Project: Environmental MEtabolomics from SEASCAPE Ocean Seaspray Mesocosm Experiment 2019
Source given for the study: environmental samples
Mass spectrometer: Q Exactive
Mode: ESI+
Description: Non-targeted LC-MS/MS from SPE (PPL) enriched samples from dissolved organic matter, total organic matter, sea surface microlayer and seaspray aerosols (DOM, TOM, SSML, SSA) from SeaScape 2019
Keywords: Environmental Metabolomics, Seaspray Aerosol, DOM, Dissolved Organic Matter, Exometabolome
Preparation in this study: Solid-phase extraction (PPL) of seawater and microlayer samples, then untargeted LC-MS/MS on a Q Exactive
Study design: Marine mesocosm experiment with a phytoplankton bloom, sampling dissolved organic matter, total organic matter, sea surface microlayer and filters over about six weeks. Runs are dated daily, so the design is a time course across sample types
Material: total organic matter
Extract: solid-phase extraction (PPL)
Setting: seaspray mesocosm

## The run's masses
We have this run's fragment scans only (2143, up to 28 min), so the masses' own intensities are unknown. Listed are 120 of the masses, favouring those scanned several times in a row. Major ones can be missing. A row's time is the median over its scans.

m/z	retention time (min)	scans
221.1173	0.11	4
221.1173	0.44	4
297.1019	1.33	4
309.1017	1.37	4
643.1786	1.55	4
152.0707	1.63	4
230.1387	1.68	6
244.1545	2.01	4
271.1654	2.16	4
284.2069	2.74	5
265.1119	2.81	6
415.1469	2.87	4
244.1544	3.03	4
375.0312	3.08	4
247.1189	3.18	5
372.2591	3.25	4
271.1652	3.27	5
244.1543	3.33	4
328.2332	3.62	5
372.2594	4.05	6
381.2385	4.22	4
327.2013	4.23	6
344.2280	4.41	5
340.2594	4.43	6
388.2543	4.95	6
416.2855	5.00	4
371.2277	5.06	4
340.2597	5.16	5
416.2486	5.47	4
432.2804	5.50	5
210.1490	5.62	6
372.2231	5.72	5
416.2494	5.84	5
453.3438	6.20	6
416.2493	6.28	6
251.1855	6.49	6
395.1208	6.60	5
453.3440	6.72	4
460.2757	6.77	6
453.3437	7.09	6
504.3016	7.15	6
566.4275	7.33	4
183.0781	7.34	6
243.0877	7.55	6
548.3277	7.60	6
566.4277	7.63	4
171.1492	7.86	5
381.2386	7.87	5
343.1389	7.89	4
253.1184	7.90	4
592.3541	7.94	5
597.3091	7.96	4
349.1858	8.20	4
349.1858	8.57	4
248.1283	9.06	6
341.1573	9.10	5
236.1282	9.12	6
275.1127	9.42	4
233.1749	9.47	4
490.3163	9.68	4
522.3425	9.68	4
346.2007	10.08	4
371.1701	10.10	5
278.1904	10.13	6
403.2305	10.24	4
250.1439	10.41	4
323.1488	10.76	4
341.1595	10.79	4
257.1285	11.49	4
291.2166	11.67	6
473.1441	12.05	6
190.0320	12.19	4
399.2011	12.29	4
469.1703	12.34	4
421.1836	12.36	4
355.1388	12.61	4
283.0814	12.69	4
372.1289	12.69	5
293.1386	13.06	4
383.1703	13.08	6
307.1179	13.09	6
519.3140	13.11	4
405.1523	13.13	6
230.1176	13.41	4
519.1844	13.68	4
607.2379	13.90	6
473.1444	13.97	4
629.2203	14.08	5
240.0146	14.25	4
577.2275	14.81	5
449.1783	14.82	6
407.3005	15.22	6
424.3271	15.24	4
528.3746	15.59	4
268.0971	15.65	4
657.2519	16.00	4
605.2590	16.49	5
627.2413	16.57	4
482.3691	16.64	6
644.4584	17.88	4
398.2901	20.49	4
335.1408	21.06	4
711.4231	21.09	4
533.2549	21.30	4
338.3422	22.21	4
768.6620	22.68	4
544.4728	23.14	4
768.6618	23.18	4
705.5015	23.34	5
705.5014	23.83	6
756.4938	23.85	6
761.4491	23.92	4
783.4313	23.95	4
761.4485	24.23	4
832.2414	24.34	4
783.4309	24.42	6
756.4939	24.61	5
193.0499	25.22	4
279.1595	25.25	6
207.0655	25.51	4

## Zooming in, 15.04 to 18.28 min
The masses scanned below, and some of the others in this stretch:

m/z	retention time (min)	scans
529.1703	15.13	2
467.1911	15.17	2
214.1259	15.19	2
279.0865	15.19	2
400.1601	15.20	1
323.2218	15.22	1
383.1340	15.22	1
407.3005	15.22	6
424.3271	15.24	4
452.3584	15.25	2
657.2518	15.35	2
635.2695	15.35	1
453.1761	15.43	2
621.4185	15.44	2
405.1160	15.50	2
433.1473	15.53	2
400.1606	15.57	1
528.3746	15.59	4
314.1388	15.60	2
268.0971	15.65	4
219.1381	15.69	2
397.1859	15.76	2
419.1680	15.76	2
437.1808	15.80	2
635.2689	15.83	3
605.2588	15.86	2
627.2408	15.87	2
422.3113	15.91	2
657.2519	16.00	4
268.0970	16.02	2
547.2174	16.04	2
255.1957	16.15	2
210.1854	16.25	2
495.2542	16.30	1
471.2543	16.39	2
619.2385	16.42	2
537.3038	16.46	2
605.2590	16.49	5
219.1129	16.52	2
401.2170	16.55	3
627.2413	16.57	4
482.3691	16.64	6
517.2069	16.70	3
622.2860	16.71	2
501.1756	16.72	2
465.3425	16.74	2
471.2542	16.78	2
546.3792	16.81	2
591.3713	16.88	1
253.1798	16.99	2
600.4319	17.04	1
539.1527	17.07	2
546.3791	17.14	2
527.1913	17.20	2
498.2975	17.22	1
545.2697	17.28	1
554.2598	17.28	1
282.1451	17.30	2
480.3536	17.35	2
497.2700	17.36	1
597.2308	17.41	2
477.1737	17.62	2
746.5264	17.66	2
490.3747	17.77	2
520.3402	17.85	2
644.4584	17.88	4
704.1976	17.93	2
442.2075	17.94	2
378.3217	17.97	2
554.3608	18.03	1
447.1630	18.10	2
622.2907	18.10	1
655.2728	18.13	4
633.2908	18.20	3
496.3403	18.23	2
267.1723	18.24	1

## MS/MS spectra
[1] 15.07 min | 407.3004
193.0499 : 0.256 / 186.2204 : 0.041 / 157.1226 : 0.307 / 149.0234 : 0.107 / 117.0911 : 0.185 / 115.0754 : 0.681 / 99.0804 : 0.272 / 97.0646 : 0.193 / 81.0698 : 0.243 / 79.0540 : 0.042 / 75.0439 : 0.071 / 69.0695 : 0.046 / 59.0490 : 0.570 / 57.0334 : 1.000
Assigned product ions: 157.1226 C9H17O2+, 115.0754 C6H11O2+, 99.0804 C6H11O+, 81.0698 C6H9+, 59.0490 C3H7O+, 57.0334 C3H5O+. [M+H]+ of C21H42O7; best candidate, uncertain: C=CCOCC(C)OCC(C)OCC(C)OCC(C)OCC(C)OCC(C)O. Likely class: Organooxygen compounds.
Structure candidates for C21H42O7 [M+H]+, most likely first:
- 54% C=CCOCC(C)OCC(C)OCC(C)OCC(C)OCC(C)OCC(C)O
- 46% not listed

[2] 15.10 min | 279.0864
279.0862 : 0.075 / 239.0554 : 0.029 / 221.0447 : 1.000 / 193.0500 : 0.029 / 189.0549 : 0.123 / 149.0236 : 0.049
Fragments: 221.0447 C11H9O5+, 189.0549 C11H9O3+, 149.0236 C8H5O3+. The ion is C14H15O6+. Likely class: Benzene and substituted derivatives.

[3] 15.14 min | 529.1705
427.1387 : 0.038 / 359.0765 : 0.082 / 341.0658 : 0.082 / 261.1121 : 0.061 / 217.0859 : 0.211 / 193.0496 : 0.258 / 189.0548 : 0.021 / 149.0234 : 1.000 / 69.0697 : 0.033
Fragment formulas: 341.0658 C18H13O7+, 217.0859 C13H13O3+, 193.0496 C10H9O4+, 149.0234 C8H5O3+. Tentative composition C27H29O11+.

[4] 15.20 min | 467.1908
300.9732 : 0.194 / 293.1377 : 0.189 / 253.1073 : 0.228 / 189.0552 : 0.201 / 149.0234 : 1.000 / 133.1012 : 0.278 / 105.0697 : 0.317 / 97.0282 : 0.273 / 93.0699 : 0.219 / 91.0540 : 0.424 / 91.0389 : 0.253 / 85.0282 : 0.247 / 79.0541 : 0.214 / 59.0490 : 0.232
Tentative composition C23H31O10+. Another ion of the same compound would help confirm this.

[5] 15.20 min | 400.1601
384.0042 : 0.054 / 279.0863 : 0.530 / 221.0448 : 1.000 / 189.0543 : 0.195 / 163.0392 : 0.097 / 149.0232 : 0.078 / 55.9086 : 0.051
Peaks explained: 279.0863 C14H15O6+, 221.0448 C11H9O5+, 189.0543 C11H9O3+, 163.0392 C9H7O3+, 149.0232 C8H5O3+. Ion C18H26NO9+, likely [M+NH4]+ of C18H22O9; structure open.

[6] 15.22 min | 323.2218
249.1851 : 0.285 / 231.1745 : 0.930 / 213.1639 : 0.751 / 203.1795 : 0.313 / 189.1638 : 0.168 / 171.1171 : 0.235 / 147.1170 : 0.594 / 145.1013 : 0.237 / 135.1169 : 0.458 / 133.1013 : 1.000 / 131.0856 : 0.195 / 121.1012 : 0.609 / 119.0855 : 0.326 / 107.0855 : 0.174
Assigned ions: 231.1745 C16H23O+, 213.1639 C16H21+, 133.1013 C10H13+. The ion is C19H31O4+.

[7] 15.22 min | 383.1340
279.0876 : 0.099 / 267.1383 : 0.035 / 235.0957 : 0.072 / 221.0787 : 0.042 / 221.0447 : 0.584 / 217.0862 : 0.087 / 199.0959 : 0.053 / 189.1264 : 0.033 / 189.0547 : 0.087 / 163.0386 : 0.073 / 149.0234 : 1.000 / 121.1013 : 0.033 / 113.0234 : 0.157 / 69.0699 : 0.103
Comes out with scan 5, and together they fit one molecule, C18H22O9, as [M+NH4]+ there and [M+H]+ here. That would make the ion C18H23O9+.

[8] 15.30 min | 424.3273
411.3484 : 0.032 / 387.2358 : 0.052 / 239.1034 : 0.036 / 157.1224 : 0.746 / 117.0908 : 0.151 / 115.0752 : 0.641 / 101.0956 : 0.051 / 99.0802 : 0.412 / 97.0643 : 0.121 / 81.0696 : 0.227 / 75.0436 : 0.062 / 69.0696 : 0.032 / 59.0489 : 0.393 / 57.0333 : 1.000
This mass peaks at the same time as that of scan 1, and together they fit one molecule, C21H42O7, as [M+H]+ there and [M+NH4]+ here. Fragments: 157.1224 C9H17O2+, 115.0752 C6H11O2+, 57.0333 C3H5O+. [M+NH4]+ of C21H42O7; best candidate, uncertain: C=CCOCC(C)OCC(C)OCC(C)OCC(C)OCC(C)OCC(C)O. Likely class: Organooxygen compounds.
Structure candidates for C21H42O7 [M+NH4]+, most likely first:
- 62% C=CCOCC(C)OCC(C)OCC(C)OCC(C)OCC(C)OCC(C)O
- 3% C=CCOC(C)COC(C)COC(C)COC(C)COC(C)COC(C)CO (in silico)
- 35% not listed

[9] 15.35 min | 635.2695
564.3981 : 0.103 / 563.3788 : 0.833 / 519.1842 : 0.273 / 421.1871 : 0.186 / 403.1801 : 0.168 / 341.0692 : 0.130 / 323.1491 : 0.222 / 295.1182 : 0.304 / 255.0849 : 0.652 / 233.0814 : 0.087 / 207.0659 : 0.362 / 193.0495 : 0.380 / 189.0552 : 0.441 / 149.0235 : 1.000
Ion C32H43O13+, likely [M+H]+ of C32H42O13; structure open. Another ion of the same compound would help confirm this.

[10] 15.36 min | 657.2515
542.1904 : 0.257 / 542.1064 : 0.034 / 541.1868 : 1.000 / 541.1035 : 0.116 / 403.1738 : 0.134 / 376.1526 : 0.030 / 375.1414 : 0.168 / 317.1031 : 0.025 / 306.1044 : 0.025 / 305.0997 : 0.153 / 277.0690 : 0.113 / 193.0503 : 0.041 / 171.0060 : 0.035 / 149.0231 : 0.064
Appears at about the same time as scan 9, and the two masses fit one molecule, C32H42O13, as [M+H]+ there and [M+Na]+ here. The ion is then C32H42NaO13+.

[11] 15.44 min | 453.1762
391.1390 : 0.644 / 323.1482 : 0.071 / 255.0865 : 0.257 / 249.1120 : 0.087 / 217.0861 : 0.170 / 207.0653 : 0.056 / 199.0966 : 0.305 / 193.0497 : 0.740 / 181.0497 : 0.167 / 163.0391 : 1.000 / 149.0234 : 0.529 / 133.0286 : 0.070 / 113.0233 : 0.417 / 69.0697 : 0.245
Ion C22H29O10+, likely [M+H]+ of C22H28O10; structure open.

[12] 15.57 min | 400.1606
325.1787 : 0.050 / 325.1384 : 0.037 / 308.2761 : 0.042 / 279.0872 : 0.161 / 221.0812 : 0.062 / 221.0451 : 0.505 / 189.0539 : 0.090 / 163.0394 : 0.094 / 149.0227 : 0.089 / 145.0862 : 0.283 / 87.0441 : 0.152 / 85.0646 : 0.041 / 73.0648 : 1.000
Assigned product ions: 221.0451 C11H9O5+, 145.0862 C7H13O3+, 73.0648 C4H9O+. Tentative composition C18H26NO9+.

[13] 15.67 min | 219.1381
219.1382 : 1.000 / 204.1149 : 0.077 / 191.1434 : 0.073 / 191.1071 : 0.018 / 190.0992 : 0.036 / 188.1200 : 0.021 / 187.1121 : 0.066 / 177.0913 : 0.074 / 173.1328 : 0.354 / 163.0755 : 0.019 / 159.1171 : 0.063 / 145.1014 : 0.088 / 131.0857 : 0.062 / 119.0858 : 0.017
The ion is C14H19O2+.

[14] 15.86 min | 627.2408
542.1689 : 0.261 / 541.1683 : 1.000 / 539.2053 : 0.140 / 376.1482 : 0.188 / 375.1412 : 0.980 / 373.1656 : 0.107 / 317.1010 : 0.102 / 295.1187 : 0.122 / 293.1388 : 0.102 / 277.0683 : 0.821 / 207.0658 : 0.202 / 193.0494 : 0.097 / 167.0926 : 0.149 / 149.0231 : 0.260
Ion C31H40NaO12+, likely [M+Na]+ of C31H40O12; structure open.

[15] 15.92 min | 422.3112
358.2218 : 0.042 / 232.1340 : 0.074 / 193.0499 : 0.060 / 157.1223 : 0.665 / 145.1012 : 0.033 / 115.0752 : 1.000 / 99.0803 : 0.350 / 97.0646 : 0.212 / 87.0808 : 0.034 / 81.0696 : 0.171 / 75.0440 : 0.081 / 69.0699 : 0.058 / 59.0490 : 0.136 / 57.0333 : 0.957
Ion C21H44NO7+, likely [M+NH4]+ of C21H40O7; structure open.

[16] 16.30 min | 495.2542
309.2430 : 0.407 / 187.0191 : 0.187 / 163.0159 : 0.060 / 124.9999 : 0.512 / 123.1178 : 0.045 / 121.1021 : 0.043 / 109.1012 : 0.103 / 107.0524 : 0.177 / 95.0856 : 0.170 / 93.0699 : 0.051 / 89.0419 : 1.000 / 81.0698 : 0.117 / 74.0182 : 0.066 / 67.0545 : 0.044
Tentative composition C20H36N6NaO7+. This spectrum alone may not be enough to confirm it.

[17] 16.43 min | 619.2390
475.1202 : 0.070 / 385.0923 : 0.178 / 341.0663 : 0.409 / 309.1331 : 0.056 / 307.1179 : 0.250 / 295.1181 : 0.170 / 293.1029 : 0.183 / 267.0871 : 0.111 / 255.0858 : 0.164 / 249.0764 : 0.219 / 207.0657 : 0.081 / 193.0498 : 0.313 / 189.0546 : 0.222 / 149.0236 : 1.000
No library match. Formula candidates: C31H39O13+ 0.86. Top candidate: [M+H]+ of C31H38O13.

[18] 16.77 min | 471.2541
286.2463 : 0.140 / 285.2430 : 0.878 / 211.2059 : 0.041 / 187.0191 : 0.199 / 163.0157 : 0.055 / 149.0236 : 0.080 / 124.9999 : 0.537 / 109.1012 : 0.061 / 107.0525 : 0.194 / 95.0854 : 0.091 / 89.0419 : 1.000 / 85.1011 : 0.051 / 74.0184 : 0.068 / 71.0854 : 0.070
Tentative composition C21H44O7PS+.

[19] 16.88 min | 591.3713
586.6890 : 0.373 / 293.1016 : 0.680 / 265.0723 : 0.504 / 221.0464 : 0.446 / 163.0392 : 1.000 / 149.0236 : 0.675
Tentative composition C28H56NaO11+. Another ion of the same compound would help confirm this.

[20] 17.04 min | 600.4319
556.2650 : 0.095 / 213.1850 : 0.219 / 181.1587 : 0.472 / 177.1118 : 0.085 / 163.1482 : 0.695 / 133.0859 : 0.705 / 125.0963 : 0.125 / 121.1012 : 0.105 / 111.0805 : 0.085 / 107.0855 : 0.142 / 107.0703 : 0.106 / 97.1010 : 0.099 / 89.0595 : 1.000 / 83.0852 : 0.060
Tentative composition C29H62NO11+. This spectrum alone may not be enough to confirm it.
Structure candidates for C29H58O11 [M+NH4]+, most likely first:
- 14% CCCCCCCCCCCOCCOCCOCCOCCOCCOCCOCCOCCOCC(=O)O (in silico)
- 86% not listed

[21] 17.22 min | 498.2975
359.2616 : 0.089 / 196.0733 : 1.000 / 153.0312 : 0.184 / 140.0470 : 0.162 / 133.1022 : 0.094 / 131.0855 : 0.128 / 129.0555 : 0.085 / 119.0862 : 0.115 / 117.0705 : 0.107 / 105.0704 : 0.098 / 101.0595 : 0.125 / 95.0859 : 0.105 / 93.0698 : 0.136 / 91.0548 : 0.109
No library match. Formula: undetermined. Fragments with one fitting formula: 131.0855 C10H11+, 119.0862 C9H11+, 101.0595 C5H9O2+, 93.0698 C7H9+, 91.0548 C7H7+.

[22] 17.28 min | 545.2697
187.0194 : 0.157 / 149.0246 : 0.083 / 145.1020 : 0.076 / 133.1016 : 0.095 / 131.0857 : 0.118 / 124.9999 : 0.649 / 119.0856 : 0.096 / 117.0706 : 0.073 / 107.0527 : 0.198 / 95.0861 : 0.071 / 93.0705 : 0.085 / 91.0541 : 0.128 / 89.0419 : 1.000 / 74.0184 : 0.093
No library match. Formula: undetermined. Fragments with one fitting formula: 133.1016 C10H13+, 131.0857 C10H11+, 119.0856 C9H11+, 93.0705 C7H9+, 91.0541 C7H7+.

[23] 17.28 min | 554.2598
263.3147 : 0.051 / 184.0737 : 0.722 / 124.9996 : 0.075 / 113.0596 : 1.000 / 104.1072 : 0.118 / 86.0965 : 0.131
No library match. Formula candidates: C27H40NO11+ 0.80. Fragments with one fitting formula: 113.0596 C6H9O2+, 104.1072 C5H14NO+, 86.0965 C5H12N+.

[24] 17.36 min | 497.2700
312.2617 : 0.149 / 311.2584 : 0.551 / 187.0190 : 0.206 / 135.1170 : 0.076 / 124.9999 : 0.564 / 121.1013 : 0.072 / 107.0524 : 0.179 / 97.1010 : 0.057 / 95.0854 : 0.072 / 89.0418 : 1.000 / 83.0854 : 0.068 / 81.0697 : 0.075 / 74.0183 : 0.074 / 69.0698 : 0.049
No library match. Formula candidates: C28H42NaO4S+ 0.09. Fragments with one fitting formula: 135.1170 C10H15+, 121.1013 C9H13+, 95.0854 C7H11+, 83.0854 C6H11+, 81.0697 C6H9+.

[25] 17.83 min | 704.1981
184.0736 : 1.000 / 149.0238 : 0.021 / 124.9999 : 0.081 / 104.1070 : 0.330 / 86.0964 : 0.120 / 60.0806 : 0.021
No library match. Formula: undetermined. Fragments with one fitting formula: 104.1070 C5H14NO+, 86.0964 C5H12N+. Possible markers: 104.1070 (choline).

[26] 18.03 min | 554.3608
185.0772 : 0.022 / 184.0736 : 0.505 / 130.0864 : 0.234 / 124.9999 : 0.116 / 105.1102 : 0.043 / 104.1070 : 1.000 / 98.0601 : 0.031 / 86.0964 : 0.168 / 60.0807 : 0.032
Fragments: 184.0736 C5H15NO4P+, 130.0864 C6H12NO2+, 104.1070 C5H14NO+, 86.0964 C5H12N+. Tentative composition C30H53NO6P+. Likely class: Glycerophospholipids.

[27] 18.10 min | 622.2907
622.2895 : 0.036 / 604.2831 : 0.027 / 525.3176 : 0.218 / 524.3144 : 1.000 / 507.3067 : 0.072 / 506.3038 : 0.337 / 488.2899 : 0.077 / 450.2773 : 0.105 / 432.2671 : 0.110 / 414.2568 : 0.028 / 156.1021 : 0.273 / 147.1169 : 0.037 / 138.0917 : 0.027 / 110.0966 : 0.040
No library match. Formula: undetermined. Mass differences fit H3PO4 to 524.3144. Fragments with one fitting formula: 156.1021 C8H14NO2+.

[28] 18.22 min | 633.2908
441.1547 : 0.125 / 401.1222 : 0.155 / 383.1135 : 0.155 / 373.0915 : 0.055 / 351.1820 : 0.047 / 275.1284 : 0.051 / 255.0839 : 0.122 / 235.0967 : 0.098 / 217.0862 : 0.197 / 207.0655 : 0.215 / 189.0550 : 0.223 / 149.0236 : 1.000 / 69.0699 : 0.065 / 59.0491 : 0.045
Tentative composition C33H45O12+.

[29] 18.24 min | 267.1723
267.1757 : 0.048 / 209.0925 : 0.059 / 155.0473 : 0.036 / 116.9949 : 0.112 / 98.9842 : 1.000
[M+H]+ of C12H27O4P; best candidate, uncertain: Tributyl phosphate, CCCCOP(=O)(OCCCC)OCCCC. Likely class: Organic phosphoric acids and derivatives.
Structure candidates for C12H27O4P [M+H]+, most likely first:
- 62% Tributyl phosphate, CCCCOP(=O)(OCCCC)OCCCC
- 4% Triisobutyl phosphate, CC(C)COP(=O)(OCC(C)C)OCC(C)C
- 34% not listed

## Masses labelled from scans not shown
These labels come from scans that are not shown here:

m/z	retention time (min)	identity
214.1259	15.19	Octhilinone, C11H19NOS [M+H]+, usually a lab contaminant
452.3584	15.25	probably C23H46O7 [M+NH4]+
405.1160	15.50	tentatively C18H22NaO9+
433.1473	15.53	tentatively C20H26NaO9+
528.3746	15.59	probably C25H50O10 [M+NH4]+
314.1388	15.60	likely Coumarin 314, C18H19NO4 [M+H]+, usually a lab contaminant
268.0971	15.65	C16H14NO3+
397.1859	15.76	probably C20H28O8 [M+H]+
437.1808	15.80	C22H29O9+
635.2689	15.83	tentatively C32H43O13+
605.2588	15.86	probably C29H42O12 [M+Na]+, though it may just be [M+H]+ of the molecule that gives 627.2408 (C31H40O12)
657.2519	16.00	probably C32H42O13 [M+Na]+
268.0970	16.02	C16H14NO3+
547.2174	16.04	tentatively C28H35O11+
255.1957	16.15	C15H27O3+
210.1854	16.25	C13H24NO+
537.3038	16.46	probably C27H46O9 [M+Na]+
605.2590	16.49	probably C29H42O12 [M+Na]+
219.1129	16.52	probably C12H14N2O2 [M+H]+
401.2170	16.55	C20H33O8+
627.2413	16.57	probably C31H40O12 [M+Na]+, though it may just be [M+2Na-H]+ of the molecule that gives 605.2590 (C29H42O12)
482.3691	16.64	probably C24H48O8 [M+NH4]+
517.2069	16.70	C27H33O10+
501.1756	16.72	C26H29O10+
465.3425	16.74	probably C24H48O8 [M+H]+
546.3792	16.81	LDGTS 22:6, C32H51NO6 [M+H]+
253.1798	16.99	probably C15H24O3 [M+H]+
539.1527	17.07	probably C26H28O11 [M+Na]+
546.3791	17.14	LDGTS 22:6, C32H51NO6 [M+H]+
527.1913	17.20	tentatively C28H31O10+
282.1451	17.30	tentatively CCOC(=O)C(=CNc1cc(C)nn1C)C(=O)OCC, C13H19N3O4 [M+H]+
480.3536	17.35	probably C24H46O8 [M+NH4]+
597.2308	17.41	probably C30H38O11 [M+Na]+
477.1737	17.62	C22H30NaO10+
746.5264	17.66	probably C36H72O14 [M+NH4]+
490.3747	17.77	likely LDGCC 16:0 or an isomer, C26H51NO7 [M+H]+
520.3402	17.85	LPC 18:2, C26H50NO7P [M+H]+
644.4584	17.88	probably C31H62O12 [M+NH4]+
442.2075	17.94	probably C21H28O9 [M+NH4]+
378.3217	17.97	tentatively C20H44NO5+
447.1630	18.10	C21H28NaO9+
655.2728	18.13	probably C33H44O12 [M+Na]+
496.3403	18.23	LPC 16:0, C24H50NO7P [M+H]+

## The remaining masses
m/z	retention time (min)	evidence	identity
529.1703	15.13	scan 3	tentatively C27H29O11+
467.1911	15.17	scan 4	tentatively C23H31O10+
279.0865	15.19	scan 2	C14H15O6+
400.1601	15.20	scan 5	probably C18H22O9 [M+NH4]+
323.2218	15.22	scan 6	C19H31O4+
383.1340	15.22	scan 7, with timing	probably [M+H]+ of the molecule that gives 400.1601 (C18H22O9)
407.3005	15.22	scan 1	tentatively C=CCOCC(C)OCC(C)OCC(C)OCC(C)OCC(C)OCC(C)O, C21H42O7 [M+H]+, usually a lab contaminant
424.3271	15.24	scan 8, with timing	probably [M+NH4]+ of the molecule that gives 407.3005 (tentatively C=CCOCC(C)OCC(C)OCC(C)OCC(C)OCC(C)OCC(C)O), usually a lab contaminant
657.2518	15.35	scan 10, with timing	probably [M+Na]+ of the molecule that gives 635.2695 (C32H42O13)
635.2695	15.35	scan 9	probably C32H42O13 [M+H]+
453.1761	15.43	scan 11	probably C22H28O10 [M+H]+
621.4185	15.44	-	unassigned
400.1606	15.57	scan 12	tentatively C18H26NO9+
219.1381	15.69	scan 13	C14H19O2+
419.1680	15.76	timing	probably [M+Na]+ of the molecule that gives 397.1859 (C20H28O8)
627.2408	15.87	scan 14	probably C31H40O12 [M+Na]+
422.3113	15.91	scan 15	probably C21H40O7 [M+NH4]+
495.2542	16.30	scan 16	tentatively C20H36N6NaO7+
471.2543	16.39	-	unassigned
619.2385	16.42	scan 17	unassigned
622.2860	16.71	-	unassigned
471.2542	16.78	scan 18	tentatively C21H44O7PS+
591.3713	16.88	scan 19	tentatively C28H56NaO11+
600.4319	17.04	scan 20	tentatively C29H62NO11+
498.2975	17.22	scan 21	unassigned
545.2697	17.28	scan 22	unassigned
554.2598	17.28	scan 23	unassigned
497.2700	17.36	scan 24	unassigned
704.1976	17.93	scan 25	unassigned
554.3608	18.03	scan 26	tentatively C30H53NO6P+
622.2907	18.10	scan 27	unassigned
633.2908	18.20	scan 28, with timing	probably [M+H]+ of the molecule that gives 655.2728 (C33H44O12)
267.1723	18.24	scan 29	tentatively Tributyl phosphate, C12H27O4P [M+H]+, usually a lab contaminant

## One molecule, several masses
- At 15.20 min, 2 masses probably come from one molecule, C18H22O9: 400.1601 [M+NH4]+ and 383.1340 [M+H]+.
- At 15.22 min, 2 masses probably come from one molecule, tentatively C=CCOCC(C)OCC(C)OCC(C)OCC(C)OCC(C)OCC(C)O (C21H42O7), usually a lab contaminant: 407.3005 [M+H]+ and 424.3271 [M+NH4]+.
- At 15.35 min, 2 masses probably come from one molecule, C32H42O13: 635.2695 [M+H]+ and 657.2518 [M+Na]+.
- At 15.76 min, 2 masses probably come from one molecule, C20H28O8: 397.1859 [M+H]+ and 419.1680 [M+Na]+.
- At 18.13 min, 2 masses probably come from one molecule, C33H44O12: 655.2728 [M+Na]+ and 633.2908 [M+H]+.